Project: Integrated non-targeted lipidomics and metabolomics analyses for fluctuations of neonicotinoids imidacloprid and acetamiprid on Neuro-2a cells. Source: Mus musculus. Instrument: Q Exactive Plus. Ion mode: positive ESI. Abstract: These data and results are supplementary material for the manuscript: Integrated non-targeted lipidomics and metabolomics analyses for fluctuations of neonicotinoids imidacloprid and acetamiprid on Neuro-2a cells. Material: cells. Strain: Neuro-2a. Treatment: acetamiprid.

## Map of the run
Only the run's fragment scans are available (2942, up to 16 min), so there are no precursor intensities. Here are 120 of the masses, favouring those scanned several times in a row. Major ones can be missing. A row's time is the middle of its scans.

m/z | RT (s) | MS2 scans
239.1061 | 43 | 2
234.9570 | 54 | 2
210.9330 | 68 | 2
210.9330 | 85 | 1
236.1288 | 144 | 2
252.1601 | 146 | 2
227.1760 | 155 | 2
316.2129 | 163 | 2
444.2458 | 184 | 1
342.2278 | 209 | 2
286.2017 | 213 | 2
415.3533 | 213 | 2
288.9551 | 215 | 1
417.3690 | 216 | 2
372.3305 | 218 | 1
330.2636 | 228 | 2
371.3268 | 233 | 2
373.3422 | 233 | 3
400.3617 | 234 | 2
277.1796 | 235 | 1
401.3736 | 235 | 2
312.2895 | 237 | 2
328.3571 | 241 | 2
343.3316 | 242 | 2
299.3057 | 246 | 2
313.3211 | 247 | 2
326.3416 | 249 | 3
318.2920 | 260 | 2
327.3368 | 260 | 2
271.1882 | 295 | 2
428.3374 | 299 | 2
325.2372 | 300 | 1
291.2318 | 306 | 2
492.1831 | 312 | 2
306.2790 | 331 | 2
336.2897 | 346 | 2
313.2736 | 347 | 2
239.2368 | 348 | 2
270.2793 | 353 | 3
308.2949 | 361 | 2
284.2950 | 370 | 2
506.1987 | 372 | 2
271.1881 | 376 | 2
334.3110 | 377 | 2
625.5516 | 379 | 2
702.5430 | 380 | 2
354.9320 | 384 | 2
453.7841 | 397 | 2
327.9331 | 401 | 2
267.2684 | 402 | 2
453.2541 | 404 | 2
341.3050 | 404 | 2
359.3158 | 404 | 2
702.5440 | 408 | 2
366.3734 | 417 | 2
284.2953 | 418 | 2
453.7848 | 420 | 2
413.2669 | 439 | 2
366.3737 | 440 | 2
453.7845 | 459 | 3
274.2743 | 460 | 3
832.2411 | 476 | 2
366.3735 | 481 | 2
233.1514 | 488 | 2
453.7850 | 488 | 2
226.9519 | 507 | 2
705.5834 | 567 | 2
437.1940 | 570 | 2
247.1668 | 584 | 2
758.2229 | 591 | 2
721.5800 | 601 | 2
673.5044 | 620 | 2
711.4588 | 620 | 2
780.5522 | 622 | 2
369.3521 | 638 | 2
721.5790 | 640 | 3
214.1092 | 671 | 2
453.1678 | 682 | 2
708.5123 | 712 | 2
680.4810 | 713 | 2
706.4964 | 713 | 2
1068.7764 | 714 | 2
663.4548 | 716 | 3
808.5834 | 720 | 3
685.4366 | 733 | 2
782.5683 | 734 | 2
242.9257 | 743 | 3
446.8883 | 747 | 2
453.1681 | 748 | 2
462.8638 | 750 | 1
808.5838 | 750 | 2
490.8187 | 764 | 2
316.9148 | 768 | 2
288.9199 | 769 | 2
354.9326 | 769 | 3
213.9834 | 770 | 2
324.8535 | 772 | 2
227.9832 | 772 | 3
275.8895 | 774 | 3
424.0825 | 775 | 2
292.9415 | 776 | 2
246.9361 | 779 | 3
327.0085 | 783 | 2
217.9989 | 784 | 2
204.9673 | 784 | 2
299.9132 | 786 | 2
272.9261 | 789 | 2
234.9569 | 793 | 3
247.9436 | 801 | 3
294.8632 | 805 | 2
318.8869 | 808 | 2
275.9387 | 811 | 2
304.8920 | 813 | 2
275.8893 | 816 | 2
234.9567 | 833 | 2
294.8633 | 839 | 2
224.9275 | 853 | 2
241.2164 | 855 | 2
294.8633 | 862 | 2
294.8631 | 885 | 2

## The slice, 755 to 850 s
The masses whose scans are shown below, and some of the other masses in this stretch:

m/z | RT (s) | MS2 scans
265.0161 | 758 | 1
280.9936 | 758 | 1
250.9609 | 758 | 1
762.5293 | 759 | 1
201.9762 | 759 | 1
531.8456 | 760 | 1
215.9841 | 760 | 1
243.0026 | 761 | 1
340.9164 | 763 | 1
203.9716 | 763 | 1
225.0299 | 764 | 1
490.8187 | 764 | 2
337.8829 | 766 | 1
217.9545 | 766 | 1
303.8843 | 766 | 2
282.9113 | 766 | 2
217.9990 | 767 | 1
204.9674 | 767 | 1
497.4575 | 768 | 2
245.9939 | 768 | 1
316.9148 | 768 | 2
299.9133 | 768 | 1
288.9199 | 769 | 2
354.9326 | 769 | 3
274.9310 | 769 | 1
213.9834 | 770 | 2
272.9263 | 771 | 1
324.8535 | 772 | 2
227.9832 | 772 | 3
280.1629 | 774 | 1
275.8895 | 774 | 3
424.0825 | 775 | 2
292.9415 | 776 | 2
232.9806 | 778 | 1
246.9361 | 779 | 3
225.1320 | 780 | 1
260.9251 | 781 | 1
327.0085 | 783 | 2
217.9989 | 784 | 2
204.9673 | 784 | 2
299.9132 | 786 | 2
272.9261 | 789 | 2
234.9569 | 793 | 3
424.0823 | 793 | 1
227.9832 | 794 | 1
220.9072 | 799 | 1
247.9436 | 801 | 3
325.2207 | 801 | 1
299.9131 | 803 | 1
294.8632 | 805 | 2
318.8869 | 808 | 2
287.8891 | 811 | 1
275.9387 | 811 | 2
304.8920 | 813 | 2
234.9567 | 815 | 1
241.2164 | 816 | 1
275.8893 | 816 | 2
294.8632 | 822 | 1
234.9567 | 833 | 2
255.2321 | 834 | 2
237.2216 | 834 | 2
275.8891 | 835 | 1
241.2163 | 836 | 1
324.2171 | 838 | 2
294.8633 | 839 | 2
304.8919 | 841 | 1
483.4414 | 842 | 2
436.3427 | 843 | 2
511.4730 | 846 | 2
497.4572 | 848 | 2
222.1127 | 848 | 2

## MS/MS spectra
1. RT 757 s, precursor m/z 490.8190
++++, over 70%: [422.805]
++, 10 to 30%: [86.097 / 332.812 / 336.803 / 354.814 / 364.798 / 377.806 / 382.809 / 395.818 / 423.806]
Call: Likely inorganic or metal-containing ion. Confidence 0.80.

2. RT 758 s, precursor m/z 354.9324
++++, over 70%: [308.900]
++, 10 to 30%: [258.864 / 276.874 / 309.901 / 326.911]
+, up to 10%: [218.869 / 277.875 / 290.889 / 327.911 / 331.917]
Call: Likely inorganic or metal-containing ion. Confidence 0.80.

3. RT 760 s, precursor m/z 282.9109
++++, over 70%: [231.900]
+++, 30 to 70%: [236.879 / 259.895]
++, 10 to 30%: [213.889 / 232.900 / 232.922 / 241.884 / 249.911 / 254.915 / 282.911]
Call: Likely inorganic or metal-containing ion. Confidence 0.80.

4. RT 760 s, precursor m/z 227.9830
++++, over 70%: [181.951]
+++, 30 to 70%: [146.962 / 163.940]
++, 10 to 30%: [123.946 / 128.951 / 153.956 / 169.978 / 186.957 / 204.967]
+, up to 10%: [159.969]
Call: Likely inorganic or metal-containing ion. Confidence 0.80.

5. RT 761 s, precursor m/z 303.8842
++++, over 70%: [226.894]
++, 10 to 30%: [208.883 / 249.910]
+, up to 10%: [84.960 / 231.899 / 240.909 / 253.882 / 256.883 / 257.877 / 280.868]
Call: Likely inorganic or metal-containing ion. Confidence 0.80.

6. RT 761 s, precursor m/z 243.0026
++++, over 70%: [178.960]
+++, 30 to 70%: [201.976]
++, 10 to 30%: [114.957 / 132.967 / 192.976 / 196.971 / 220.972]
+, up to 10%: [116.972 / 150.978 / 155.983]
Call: Likely inorganic or metal-containing ion. Confidence 0.80.

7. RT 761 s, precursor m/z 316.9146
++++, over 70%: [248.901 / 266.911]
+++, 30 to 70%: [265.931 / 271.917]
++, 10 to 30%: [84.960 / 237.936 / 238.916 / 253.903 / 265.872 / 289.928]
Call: Likely inorganic or metal-containing ion. Confidence 0.80.

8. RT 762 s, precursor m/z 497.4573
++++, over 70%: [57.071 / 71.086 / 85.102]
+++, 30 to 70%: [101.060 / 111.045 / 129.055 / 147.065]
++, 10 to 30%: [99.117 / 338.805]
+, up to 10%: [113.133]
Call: Composition C31H61O4+; not identified further. Confidence 0.97. Class: Fatty Acyls. This scan alone may not settle the call.

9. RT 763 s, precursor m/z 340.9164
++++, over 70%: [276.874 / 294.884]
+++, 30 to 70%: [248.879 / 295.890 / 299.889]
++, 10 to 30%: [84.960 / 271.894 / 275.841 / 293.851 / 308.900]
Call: Likely inorganic or metal-containing ion. Confidence 0.80.

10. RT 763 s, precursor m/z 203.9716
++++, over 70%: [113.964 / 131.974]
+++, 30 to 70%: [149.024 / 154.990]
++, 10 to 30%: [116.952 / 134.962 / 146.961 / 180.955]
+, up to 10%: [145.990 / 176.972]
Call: Likely inorganic or metal-containing ion. Confidence 0.80.

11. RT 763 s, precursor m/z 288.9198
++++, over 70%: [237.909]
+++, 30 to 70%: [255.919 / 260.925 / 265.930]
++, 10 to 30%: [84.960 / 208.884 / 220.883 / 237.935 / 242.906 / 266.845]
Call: Likely inorganic or metal-containing ion. Confidence 0.80.

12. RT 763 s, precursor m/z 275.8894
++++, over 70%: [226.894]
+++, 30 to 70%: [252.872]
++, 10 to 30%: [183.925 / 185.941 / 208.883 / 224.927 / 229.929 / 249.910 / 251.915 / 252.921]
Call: Likely inorganic or metal-containing ion. Confidence 0.80.

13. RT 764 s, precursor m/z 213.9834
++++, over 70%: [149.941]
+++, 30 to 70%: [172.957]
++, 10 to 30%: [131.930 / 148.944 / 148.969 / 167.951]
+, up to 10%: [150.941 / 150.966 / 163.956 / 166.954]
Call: Likely inorganic or metal-containing ion. Confidence 0.80.

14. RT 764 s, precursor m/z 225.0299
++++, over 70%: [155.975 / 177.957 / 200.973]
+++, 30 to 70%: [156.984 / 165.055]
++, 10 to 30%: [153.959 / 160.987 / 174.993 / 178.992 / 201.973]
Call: Likely inorganic or metal-containing ion. Confidence 0.80.

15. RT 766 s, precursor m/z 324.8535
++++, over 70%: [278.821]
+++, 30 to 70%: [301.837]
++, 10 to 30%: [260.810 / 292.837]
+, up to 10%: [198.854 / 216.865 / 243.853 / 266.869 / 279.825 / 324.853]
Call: Likely inorganic or metal-containing ion. Confidence 0.80.

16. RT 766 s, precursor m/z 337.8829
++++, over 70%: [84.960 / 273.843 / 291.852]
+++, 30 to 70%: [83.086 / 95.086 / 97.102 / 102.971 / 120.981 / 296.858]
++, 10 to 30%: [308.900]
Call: Small ions: 97.102 C7H13+, 95.086 C7H11+, 83.086 C6H11+.

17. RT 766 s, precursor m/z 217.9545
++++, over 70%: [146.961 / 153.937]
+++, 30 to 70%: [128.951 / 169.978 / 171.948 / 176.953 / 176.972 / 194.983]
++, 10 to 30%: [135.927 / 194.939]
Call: Likely inorganic or metal-containing ion. Confidence 0.80.

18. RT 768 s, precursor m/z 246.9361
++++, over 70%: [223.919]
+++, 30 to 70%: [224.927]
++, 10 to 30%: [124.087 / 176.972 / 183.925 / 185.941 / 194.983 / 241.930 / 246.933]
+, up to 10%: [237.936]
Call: Likely inorganic or metal-containing ion. Confidence 0.80.

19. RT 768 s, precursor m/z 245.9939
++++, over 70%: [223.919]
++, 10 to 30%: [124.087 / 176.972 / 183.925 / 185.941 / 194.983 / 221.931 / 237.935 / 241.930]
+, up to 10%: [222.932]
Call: Likely inorganic or metal-containing ion. Confidence 0.80.

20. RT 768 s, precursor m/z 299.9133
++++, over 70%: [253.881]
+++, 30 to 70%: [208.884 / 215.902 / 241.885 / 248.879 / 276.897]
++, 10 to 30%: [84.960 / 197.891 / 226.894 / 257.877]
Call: Likely inorganic or metal-containing ion. Confidence 0.80.

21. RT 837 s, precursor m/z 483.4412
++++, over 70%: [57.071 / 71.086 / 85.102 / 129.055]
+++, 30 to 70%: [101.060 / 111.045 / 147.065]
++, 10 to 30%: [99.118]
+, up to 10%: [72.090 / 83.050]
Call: C30H59O4+; most likely C30H58O4 as [M+H]+. No structure assigned. Confidence 0.97.
Structure candidates for C30H58O4 [M+H]+, most likely first: bis(10-methylundecyl) hexanedioate, CC(C)CCCCCCCCCOC(=O)CCCCC(=O)OCCCCCCCCCC(C)C: 24% | didodecyl hexanedioate, CCCCCCCCCCCCOC(=O)CCCCC(=O)OCCCCCCCCCCCC: 9% | bis(2-ethyldecyl) hexanedioate, CCCCCCCCC(CC)COC(=O)CCCCC(=O)OCC(CC)CCCCCCCC: 5% | bis(2-butyloctyl) hexanedioate, CCCCCCC(CCCC)COC(=O)CCCCC(=O)OCC(CCCC)CCCCCC: 4% | something else: 58%

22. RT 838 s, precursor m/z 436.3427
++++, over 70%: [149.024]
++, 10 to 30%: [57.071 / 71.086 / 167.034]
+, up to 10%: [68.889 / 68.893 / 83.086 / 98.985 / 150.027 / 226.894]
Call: C26H46NO4+; most likely C26H42O4 as [M+NH4]+. No structure assigned. Confidence 0.91.
Structure candidates for C26H42O4 [M+NH4]+, most likely first: Dinonyl phthalate, CCCCCCCCCOC(=O)c1ccccc1C(=O)OCCCCCCCCC: 11% | Octyl decyl phthalate, CCCCCCCCCCOC(=O)c1ccccc1C(=O)OCCCCCCCC: 5% | 1-O-heptyl 2-O-undecyl benzene-1,2-dicarboxylate, CCCCCCCCCCCOC(=O)c1ccccc1C(=O)OCCCCCCC: 4% | bis(2-ethylheptyl) benzene-1,2-dicarboxylate, CCCCCC(CC)COC(=O)c1ccccc1C(=O)OCC(CC)CCCCC: 3% | something else: 77%

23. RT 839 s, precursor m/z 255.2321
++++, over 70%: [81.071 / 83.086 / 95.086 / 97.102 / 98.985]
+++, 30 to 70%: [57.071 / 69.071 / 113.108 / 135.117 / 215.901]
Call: Composition C16H31O2+; not identified further. Possibly formed in the source. Confidence 1.00.

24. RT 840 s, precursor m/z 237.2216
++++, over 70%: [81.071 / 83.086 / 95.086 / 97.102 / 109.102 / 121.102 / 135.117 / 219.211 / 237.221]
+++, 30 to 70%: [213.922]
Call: Composition C16H29O+; not identified further. Confidence 1.00.

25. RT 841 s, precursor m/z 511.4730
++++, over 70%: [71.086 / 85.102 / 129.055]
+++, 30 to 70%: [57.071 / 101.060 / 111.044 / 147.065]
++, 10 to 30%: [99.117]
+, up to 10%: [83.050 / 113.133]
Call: Composition C32H63O4+; not identified further. Confidence 0.98. Class: Fatty Acyls.

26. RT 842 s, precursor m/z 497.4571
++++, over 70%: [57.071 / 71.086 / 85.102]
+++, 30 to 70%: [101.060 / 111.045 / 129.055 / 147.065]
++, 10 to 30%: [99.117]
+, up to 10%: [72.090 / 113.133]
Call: Level 4: C31H60O4 | [M+H]+.

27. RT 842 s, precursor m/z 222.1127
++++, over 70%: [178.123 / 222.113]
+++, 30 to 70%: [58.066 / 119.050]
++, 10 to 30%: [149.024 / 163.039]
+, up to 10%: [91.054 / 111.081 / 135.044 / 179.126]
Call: Composition C12H16NO3+; not identified further. Confidence 1.00.

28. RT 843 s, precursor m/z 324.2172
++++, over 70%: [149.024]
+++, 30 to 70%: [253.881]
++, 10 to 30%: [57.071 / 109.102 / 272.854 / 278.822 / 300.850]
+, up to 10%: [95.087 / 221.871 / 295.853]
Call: C18H30NO4+; most likely C18H26O4 as [M+NH4]+. No structure assigned. Confidence 0.92.
Structure candidates for C18H26O4 [M+NH4]+, most likely first: Decyl hydrogen phthalate, CCCCCCCCCCOC(=O)c1ccccc1C(=O)O: 6% | Dipentyl phthalate, CCCCCOC(=O)c1ccccc1C(=O)OCCCCC: 5% | Monoisodecyl phthalate, CC(C)CCCCCCCOC(=O)c1ccccc1C(=O)O: 3% | something else: 86%

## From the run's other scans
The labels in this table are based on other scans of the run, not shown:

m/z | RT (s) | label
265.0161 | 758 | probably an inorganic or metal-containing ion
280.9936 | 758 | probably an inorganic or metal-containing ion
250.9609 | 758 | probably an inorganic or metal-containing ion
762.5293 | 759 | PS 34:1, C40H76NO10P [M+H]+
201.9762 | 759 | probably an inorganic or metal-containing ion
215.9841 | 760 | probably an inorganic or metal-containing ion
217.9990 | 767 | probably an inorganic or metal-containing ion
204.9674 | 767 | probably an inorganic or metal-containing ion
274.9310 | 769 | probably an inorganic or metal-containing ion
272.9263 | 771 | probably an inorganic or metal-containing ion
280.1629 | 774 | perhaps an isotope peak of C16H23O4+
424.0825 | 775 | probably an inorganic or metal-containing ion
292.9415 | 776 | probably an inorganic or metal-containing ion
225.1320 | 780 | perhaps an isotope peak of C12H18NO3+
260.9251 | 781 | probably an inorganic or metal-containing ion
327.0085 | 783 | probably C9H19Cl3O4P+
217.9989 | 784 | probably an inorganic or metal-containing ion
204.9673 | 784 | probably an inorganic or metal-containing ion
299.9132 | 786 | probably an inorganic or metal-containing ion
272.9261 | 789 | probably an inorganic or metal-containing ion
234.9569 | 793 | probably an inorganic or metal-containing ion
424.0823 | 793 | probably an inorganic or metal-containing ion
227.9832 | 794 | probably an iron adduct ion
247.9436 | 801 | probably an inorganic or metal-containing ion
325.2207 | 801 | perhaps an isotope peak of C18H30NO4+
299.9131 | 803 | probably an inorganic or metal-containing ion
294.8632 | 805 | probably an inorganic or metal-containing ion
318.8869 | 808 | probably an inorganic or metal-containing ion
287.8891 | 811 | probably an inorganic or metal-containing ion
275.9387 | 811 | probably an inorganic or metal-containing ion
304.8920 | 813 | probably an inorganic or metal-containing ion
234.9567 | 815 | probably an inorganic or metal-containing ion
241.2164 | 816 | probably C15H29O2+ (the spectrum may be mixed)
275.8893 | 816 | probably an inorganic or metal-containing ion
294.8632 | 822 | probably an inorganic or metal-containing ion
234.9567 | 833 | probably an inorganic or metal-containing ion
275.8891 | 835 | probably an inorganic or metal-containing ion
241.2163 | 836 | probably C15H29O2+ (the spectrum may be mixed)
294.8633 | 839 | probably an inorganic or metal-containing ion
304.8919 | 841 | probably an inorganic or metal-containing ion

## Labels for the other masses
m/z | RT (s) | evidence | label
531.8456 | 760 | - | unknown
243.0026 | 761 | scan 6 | probably an inorganic or metal-containing ion
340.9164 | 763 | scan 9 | probably an inorganic or metal-containing ion
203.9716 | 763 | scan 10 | probably an inorganic or metal-containing ion
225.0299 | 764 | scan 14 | probably an inorganic or metal-containing ion
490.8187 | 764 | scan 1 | probably an inorganic or metal-containing ion
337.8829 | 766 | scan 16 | unknown
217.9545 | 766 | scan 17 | probably an inorganic or metal-containing ion
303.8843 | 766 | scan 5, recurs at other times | probably an inorganic or metal-containing ion (perhaps background, or a peak's tail)
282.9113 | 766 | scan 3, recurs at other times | probably an inorganic or metal-containing ion (perhaps background, or a peak's tail)
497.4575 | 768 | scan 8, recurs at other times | probably C31H61O4+ (perhaps background, or a peak's tail)
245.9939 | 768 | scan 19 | probably an inorganic or metal-containing ion
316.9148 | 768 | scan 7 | probably an inorganic or metal-containing ion
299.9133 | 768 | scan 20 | probably an inorganic or metal-containing ion
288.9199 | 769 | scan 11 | probably an inorganic or metal-containing ion
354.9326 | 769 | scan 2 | probably an inorganic or metal-containing ion
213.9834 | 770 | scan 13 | probably an inorganic or metal-containing ion
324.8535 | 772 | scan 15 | probably an inorganic or metal-containing ion
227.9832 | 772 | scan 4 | probably an inorganic or metal-containing ion
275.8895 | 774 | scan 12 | probably an inorganic or metal-containing ion
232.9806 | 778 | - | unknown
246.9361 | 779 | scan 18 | probably an inorganic or metal-containing ion
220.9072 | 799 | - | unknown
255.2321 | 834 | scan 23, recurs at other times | C16H31O2+ (perhaps background, or a peak's tail)
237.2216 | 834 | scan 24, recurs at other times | C16H29O+ (perhaps background, or a peak's tail)
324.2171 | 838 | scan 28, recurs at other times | probably C18H26O4 [M+NH4]+ (perhaps background, or a peak's tail)
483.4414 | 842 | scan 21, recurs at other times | probably C30H58O4 [M+H]+ (perhaps background, or a peak's tail)
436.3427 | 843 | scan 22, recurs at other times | probably C26H42O4 [M+NH4]+ (perhaps background, or a peak's tail)
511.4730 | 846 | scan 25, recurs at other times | C32H63O4+ (perhaps background, or a peak's tail)
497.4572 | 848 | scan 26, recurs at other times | probably C31H60O4 [M+H]+ (perhaps background, or a peak's tail)
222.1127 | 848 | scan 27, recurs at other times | C12H16NO3+ (perhaps background, or a peak's tail)